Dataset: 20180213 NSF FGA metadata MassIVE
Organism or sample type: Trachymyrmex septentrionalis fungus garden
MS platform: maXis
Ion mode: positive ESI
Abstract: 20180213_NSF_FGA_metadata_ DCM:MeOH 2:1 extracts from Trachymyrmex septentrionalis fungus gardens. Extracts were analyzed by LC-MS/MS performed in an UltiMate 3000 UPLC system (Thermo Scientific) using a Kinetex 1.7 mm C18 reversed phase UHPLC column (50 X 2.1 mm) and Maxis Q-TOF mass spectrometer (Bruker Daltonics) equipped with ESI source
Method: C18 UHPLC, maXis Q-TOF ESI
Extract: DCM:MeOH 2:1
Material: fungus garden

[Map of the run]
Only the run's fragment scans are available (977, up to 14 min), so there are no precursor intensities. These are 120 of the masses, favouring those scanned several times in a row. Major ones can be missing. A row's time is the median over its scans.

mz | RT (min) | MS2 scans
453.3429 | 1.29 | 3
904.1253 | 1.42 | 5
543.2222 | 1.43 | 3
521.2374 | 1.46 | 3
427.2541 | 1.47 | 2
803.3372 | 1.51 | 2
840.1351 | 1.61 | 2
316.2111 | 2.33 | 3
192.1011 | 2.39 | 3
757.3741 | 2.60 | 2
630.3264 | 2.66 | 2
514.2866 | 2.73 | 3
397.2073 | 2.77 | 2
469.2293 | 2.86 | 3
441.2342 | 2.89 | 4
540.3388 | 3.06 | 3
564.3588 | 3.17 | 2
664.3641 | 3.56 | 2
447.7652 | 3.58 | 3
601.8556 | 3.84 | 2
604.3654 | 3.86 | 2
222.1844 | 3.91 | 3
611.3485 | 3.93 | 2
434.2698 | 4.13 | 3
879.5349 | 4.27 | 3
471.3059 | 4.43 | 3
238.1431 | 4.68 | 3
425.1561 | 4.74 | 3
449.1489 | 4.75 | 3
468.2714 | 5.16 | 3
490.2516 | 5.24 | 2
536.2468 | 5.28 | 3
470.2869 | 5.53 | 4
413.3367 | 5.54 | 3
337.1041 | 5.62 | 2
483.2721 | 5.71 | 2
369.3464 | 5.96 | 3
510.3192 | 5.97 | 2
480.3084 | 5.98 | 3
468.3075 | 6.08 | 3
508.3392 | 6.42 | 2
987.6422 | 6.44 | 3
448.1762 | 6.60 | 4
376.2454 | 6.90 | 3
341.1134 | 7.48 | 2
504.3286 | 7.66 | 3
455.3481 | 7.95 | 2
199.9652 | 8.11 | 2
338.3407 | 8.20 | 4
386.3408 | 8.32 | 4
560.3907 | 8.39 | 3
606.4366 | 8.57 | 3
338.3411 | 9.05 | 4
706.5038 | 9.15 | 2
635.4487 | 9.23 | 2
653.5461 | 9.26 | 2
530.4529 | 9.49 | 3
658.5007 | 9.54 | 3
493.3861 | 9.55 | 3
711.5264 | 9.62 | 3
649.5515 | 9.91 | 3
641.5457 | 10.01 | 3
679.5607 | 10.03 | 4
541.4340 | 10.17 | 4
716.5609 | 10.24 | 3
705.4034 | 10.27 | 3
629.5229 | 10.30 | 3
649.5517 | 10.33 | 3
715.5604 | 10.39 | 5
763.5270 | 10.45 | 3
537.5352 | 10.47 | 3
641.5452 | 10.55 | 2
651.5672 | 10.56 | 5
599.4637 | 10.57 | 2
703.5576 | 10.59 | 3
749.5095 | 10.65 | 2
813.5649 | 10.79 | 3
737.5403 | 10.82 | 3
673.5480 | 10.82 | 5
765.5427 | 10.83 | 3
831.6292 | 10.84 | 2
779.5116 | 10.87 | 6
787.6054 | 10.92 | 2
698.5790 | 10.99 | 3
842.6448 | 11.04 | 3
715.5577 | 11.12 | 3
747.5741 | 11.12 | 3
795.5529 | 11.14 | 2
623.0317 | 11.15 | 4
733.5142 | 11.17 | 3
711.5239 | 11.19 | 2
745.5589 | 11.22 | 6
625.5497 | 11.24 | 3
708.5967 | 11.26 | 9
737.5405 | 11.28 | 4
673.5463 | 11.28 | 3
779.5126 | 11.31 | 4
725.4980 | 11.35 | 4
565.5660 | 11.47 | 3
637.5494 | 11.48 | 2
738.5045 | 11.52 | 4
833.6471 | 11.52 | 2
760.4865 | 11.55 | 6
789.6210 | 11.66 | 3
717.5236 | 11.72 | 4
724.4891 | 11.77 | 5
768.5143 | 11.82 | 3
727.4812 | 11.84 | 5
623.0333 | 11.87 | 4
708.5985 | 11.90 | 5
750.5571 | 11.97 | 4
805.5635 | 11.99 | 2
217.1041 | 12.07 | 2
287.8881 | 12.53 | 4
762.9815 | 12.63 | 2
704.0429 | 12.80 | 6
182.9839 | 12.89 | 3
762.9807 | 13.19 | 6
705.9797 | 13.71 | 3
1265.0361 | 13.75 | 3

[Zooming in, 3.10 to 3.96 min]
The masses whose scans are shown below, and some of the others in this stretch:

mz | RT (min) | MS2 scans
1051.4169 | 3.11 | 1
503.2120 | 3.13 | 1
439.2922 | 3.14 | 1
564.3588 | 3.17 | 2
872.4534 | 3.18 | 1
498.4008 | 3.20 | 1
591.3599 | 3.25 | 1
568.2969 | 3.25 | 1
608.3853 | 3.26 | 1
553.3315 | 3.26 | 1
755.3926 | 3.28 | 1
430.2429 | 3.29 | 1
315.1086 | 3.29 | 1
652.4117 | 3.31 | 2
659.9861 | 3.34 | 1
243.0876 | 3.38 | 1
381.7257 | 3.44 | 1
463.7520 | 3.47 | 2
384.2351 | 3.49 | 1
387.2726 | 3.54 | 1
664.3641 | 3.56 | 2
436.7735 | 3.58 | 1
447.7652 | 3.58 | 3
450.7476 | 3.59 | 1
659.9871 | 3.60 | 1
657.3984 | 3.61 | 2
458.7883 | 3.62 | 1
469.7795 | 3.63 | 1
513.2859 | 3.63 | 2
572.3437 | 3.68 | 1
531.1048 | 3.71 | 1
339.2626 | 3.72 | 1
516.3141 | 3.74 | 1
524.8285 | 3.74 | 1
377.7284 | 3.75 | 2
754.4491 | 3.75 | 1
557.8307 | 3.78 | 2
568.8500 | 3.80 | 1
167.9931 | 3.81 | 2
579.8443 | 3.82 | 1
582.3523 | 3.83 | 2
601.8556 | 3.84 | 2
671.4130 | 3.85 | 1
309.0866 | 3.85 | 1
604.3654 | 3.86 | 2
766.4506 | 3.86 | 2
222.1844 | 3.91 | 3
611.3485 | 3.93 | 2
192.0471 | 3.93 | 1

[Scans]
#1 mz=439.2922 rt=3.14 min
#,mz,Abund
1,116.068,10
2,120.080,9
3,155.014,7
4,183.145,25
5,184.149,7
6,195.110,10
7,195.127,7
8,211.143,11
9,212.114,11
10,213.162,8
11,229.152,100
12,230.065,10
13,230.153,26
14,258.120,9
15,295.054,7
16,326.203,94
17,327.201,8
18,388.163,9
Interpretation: Tentative composition C22H39N4O5+. Much of the strong signal is not assigned to this ion.

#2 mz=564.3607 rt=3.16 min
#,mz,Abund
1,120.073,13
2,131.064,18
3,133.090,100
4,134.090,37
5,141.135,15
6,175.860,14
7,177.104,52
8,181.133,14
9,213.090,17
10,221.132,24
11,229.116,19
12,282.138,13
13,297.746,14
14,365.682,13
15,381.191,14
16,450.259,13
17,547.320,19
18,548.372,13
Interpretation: Tentative composition C24H54NO13+. A better scan would help confirm this. Much of the strong signal is not assigned to this ion.

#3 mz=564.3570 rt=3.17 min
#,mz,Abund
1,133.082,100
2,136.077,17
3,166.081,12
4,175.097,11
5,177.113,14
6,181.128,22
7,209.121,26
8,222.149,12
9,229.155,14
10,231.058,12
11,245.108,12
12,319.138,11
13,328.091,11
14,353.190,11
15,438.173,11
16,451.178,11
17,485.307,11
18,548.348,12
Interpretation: Tentative composition C24H54NO13+. A better scan would help confirm this. Much of the strong signal is not assigned to this ion.

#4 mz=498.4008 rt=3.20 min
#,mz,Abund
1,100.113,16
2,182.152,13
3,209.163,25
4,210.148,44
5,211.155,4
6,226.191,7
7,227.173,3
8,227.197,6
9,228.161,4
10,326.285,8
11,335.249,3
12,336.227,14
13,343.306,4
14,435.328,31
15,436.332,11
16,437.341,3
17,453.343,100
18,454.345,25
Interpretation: Tentative composition C25H56NO8+. The call may need more than this one scan. (p = 0.57).
Peak formulas, by exact mass:
  182.152: C11H20NO+
  210.148: C12H20NO2+
  228.161: C12H22NO3+
  435.328: C23H47O7+
  453.343: C23H49O8+

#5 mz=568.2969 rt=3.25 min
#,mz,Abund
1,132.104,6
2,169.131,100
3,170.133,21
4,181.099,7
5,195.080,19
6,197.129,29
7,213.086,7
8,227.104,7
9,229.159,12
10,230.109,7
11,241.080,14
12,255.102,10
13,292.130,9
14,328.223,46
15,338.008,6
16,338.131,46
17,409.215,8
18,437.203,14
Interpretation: C26H42N5O9+; most likely C26H41N5O9 as [M+H]+. No structure assigned. (p = 0.76). Likely class: Polypeptides.
Peak formulas, by exact mass:
  195.080: C14H11O+
  197.129: C10H17N2O2+
  213.086: C9H13N2O4+
  229.159: C16H21O+
  255.102: C16H15O3+
  292.130: C14H18N3O4+
  328.223: C16H30N3O4+
  409.215: C17H33N2O9+

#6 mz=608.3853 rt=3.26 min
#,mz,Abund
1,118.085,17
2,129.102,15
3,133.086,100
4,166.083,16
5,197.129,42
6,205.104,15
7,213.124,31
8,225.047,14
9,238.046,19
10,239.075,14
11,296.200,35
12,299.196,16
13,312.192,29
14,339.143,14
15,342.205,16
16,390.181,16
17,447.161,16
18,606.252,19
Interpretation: Tentative composition C26H58NO14+. A better scan would help confirm this. Much of the strong signal is not assigned to this ion.

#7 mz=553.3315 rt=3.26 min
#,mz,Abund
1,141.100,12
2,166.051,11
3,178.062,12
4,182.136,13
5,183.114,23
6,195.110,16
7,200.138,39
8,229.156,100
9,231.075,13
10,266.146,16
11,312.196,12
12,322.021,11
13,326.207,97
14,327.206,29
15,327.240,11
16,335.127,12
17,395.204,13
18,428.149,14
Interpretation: Tentative composition C26H45N6O7+. The call may need more than this one scan. (p = 0.67).
Peak formulas, by exact mass:
  166.051: C8H8NO3+
  231.075: C12H11N2O3+
  266.146: C8H20N5O5+
  312.196: C20H26NO2+
  326.207: C16H28N3O4+
  327.206: C20H27N2O2+
Structure candidates for C26H44N6O7 [M+H]+, most likely first:
  CC(C)CC(N)C(=O)N1CCCC1C(=O)NC(C(=O)N1CCCC1C(=O)NC(CCC(N)=O)C(=O)O)C(C)C (27%)
  CCC(C)C(N)C(=O)N1CCCC1C(=O)NC(C(=O)N1CCCC1C(=O)NC(CCC(N)=O)C(=O)O)C(C)C (in silico) (4%)
  other (69%)

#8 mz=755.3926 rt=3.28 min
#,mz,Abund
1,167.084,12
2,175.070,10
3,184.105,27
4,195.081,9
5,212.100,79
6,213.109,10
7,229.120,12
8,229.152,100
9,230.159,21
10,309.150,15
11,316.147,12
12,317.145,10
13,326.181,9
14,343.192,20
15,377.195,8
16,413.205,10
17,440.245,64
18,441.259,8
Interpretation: C33H55N8O12+; most likely C33H54N8O12 as [M+H]+. No structure assigned. (p = 0.83).
Peak formulas, by exact mass:
  167.084: C13H11+
  175.070: C6H11N2O4+
  195.081: C14H11O+

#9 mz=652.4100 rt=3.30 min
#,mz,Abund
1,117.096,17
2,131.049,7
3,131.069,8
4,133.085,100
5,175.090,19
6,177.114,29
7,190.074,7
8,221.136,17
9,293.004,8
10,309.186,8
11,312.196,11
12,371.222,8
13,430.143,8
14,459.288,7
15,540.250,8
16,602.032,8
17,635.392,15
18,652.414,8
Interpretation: The ion is C28H62NO15+. (p = 0.95). Likely class: Organooxygen compounds.
Peak formulas, by exact mass:
  131.049: C9H7O+
  131.069: C6H11O3+
  133.085: C6H13O3+
  221.136: C10H21O5+
  309.186: C21H25O2+
  312.196: C20H26NO2+
  652.414: C28H62NO15+ (precursor)

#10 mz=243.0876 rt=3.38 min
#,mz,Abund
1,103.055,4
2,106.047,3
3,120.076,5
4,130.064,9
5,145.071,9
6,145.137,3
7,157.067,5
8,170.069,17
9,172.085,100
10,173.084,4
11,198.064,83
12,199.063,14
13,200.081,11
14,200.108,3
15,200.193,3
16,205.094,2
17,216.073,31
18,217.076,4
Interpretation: C12H10N4O2, seen as [M+H]+; assigned to lumichrome, Cc1cc2nc3[nH]c(=O)[nH]c(=O)c3nc2cc1C. (p = 0.91). Likely class: Pteridines and derivatives.
Peak formulas, by exact mass:
  130.064: C9H8N+
  172.085: C10H10N3+
  198.064: C11H8N3O+
  200.081: C11H10N3O+
Structure candidates for C12H10N4O2 [M+H]+, most likely first:
  lumichrome, Cc1cc2nc3[nH]c(=O)[nH]c(=O)c3nc2cc1C (91%)
  other (9%)

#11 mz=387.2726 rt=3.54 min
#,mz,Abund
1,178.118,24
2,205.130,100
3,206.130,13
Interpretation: The ion is C20H36N4NaO2+. (p = 0.98).
Peak formulas, by exact mass:
  205.130: C10H18N2NaO+

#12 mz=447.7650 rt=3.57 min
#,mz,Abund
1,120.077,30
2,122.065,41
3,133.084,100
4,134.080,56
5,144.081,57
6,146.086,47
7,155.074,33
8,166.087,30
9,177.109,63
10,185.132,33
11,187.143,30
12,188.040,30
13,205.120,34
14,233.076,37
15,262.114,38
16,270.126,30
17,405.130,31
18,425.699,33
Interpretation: By mass alone: 144.081 C10H10N+, 134.080 C5H12NO3+.

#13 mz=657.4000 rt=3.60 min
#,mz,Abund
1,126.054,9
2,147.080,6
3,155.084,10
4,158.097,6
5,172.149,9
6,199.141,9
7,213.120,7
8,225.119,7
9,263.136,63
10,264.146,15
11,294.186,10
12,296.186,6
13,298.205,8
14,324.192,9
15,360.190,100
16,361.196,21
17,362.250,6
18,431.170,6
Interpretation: Tentative composition C34H53N6O7+. A better scan would help confirm this. (p = 0.82).
Peak formulas, by exact mass:
  126.054: C6H8NO2+
  147.080: C10H11O+
  158.097: C11H12N+
  213.120: C5H17N4O5+
  225.119: C6H17N4O5+
  294.186: C20H24NO+
  362.250: C18H36NO6+
Structure candidates for C34H52N6O7 [M+H]+, most likely first:
  CC(C)C(N)C(=O)NC(C(=O)NC(C(=O)N1CCCC1C(=O)N1CCCC1C(=O)NC(Cc1ccccc1)C(=O)O)C(C)C)C(C)C (15%)
  other (85%)

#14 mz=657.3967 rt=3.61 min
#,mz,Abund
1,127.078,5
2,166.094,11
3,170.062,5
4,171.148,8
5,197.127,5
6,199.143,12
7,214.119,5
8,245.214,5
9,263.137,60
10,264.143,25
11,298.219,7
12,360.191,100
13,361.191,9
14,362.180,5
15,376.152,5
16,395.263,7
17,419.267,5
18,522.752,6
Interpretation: C34H53N6O7+; most likely C34H52N6O7 as [M+H]+. No structure assigned. (p = 0.73).
Peak formulas, by exact mass:
  171.148: C9H19N2O+
  199.143: C10H19N2O2+
  214.119: C9H16N3O3+
  263.137: C14H19N2O3+
  360.191: C19H26N3O4+
  362.180: C17H24N5O4+
  376.152: C18H22N3O6+
Structure candidates for C34H52N6O7 [M+H]+, most likely first:
  CC(C)C(N)C(=O)NC(C(=O)NC(C(=O)N1CCCC1C(=O)N1CCCC1C(=O)NC(Cc1ccccc1)C(=O)O)C(C)C)C(C)C (20%)
  other (80%)

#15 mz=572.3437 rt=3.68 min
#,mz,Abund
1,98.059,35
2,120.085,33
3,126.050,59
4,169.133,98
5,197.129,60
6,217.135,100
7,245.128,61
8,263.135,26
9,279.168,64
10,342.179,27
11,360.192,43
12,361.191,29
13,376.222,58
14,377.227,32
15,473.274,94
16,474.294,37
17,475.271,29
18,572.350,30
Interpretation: Tentatively CC(C)CC(NC(=O)C(Cc1ccccc1)NC(=O)C1CCCN1C(=O)C1CCCN1C(=O)C(N)C(C)C)C(=O)O or a related isomer (C30H45N5O6, [M+H]+). (p = 0.51). Likely class: Polypeptides.
Peak formulas, by exact mass:
  98.059: C5H8NO+
  169.133: C9H17N2O+
  197.129: C10H17N2O2+
  217.135: C13H17N2O+
  245.128: C14H17N2O2+
  263.135: C9H19N4O5+
  360.192: C19H26N3O4+
  376.222: C20H30N3O4+
  473.274: C25H37N4O5+
  474.294: C26H40N3O5+
  475.271: C28H35N4O3+
  572.350: C30H46N5O6+ (precursor)

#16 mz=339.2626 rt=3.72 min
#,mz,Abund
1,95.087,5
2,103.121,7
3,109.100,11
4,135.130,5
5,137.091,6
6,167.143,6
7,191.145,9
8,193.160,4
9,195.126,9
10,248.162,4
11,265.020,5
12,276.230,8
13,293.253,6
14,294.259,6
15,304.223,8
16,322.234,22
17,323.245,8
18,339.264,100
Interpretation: Tentative composition C19H35N2O3+.

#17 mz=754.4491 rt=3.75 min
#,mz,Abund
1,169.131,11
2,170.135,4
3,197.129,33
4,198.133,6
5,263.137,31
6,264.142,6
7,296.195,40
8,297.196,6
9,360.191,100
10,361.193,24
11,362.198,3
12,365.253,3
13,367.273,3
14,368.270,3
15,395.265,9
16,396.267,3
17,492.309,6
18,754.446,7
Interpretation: C39H60N7O8+; most likely C39H59N7O8 as [M+H]+. No structure assigned. (p = 0.88). Likely class: Polypeptides.
Peak formulas, by exact mass:
  197.129: C10H17N2O2+
  263.137: C14H19N2O3+
  296.195: C15H26N3O3+
  754.446: C39H60N7O8+ (precursor)
Structure candidates for C39H59N7O8 [M+H]+, most likely first:
  CC(C)C(N)C(=O)N1CCCC1C(=O)NC(C(=O)NC(C(=O)N1CCCC1C(=O)N1CCCC1C(=O)NC(Cc1ccccc1)C(=O)O)C(C)C)C(C)C (in silico) (12%)
  other (88%)

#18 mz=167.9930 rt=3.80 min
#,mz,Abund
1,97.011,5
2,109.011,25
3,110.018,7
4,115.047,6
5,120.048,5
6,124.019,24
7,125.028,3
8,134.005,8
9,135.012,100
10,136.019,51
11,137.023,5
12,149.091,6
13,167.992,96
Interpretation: The ion is C7H6NS2+. A better scan would help confirm this. Much of the strong signal is not assigned to this ion.

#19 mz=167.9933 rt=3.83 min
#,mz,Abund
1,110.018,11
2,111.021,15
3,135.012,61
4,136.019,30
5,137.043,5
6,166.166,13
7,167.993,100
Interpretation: [M+H]+ of C7H5NS2; best candidate, uncertain: 2-Mercaptobenzothiazole, Sc1nc2ccccc2s1. (p = 0.69). Likely class: Benzothiazoles.
Structure candidates for C7H5NS2 [M+H]+, most likely first:
  2-Mercaptobenzothiazole, Sc1nc2ccccc2s1 (69%)
  other (31%)

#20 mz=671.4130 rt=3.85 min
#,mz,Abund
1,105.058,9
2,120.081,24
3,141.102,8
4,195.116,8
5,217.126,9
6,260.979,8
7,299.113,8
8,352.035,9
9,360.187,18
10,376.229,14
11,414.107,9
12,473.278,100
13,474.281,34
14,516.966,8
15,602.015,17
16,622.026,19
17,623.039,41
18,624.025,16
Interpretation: Tentative composition C35H55N6O7+. The call may need more than this one scan. (p = 0.54).
Peak formulas, by exact mass:
  120.081: C8H10N+
  141.102: C7H13N2O+
  195.116: C15H15+
  360.187: C14H26N5O6+
  473.278: C25H37N4O5+

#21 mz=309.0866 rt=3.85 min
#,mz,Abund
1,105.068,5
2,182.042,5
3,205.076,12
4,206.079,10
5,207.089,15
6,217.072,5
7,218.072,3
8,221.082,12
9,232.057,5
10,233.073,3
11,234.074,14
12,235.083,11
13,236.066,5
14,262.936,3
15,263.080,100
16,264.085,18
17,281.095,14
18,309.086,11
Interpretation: [M+H]+ of C17H12N2O4, probably Flazin, O=C(O)c1cc2c([nH]c3ccccc32)c(-c2ccc(CO)o2)n1. (p = 0.79). Likely class: Harmala alkaloids.
Peak formulas, by exact mass:
  205.076: C14H9N2+
  263.080: C16H11N2O2+
  309.086: C17H13N2O4+ (precursor)
Structure candidates for C17H12N2O4 [M+H]+, most likely first:
  Flazin, O=C(O)c1cc2c([nH]c3ccccc32)c(-c2ccc(CO)o2)n1 (79%)
  other (21%)

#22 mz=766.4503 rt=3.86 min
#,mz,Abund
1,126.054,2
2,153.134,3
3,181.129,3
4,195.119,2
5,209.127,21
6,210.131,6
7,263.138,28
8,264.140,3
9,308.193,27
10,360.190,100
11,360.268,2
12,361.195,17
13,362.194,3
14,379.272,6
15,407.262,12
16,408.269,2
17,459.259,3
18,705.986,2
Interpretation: C40H60N7O8+; most likely C40H59N7O8 as [M+H]+. No structure assigned. (p = 0.73).
Peak formulas, by exact mass:
  209.127: C11H17N2O2+
  263.138: C14H19N2O3+
  308.193: C11H26N5O5+

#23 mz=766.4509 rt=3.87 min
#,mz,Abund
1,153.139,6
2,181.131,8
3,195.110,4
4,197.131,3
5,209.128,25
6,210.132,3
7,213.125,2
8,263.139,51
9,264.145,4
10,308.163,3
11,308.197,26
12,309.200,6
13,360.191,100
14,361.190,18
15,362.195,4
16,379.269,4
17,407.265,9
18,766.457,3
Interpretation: C40H60N7O8+; most likely C40H59N7O8 as [M+H]+. No structure assigned. (p = 0.74).
Peak formulas, by exact mass:
  153.139: C9H17N2+
  209.128: C11H17N2O2+
  263.139: C14H19N2O3+
  308.197: C16H26N3O3+
  361.190: C23H25N2O2+

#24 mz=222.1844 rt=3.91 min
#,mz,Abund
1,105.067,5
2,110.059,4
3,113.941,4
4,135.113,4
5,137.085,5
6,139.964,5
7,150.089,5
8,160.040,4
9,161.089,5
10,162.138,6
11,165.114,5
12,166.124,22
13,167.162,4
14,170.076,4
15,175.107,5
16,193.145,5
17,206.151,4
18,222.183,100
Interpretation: C14H24NO+; most likely C14H23NO as [M+H]+. No structure assigned.

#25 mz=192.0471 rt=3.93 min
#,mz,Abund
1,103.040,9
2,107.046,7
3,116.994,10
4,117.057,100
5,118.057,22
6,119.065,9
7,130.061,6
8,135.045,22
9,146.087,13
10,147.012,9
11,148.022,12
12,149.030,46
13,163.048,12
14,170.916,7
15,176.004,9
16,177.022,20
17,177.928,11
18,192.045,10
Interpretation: Tentative formulas, best first: C10H10NOS+, score 0.36.

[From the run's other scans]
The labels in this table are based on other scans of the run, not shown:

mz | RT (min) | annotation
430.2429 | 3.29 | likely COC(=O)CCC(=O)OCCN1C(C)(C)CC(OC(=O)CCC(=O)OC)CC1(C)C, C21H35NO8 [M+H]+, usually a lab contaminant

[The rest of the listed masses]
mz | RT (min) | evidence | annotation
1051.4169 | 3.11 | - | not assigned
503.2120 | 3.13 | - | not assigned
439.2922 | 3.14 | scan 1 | tentatively C22H39N4O5+ (the spectrum may be mixed)
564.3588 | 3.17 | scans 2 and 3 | tentatively C24H54NO13+ (the spectrum may be mixed), in a PEG-type series, so probably a contaminant
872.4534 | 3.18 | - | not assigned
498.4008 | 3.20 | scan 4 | tentatively C25H56NO8+
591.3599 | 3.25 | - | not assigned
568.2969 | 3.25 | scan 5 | probably C26H41N5O9 [M+H]+
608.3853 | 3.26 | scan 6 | tentatively C26H58NO14+ (the spectrum may be mixed), in a PEG-type series, so probably a contaminant
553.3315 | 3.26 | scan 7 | tentatively C26H45N6O7+
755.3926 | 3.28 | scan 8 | probably C33H54N8O12 [M+H]+
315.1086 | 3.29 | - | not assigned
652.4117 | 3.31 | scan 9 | C28H62NO15+, in a PEG-type series, so probably a contaminant
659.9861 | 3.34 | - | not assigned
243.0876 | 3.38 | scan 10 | lumichrome, C12H10N4O2 [M+H]+
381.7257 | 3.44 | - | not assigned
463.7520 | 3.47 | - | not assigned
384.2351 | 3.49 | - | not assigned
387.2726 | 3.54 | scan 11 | C20H36N4NaO2+
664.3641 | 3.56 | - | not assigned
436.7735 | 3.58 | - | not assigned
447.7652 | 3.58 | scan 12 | not assigned
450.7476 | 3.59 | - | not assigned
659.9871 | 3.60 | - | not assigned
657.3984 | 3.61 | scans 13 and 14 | probably C34H52N6O7 [M+H]+
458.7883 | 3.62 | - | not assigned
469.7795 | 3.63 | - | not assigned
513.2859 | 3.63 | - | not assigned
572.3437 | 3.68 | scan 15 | tentatively CC(C)CC(NC(=O)C(Cc1ccccc1)NC(=O)C1CCCN1C(=O)C1CCCN1C(=O)C(N)C(C)C)C(=O)O or an isomer, C30H45N5O6 [M+H]+
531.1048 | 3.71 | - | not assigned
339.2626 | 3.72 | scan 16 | tentatively C19H35N2O3+
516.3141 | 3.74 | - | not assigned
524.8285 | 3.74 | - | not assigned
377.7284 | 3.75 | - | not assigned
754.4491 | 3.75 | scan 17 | probably C39H59N7O8 [M+H]+
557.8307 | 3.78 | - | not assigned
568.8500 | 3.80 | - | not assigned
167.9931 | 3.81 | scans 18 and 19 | tentatively 2-Mercaptobenzothiazole, C7H5NS2 [M+H]+, usually a lab contaminant
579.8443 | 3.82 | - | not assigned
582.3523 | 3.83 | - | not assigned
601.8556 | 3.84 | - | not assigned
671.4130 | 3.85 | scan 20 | tentatively C35H55N6O7+
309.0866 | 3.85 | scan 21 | likely Flazin, C17H12N2O4 [M+H]+
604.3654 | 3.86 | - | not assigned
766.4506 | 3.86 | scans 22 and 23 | probably C40H59N7O8 [M+H]+
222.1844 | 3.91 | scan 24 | probably C14H23NO [M+H]+
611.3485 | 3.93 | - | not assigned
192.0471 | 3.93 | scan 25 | not assigned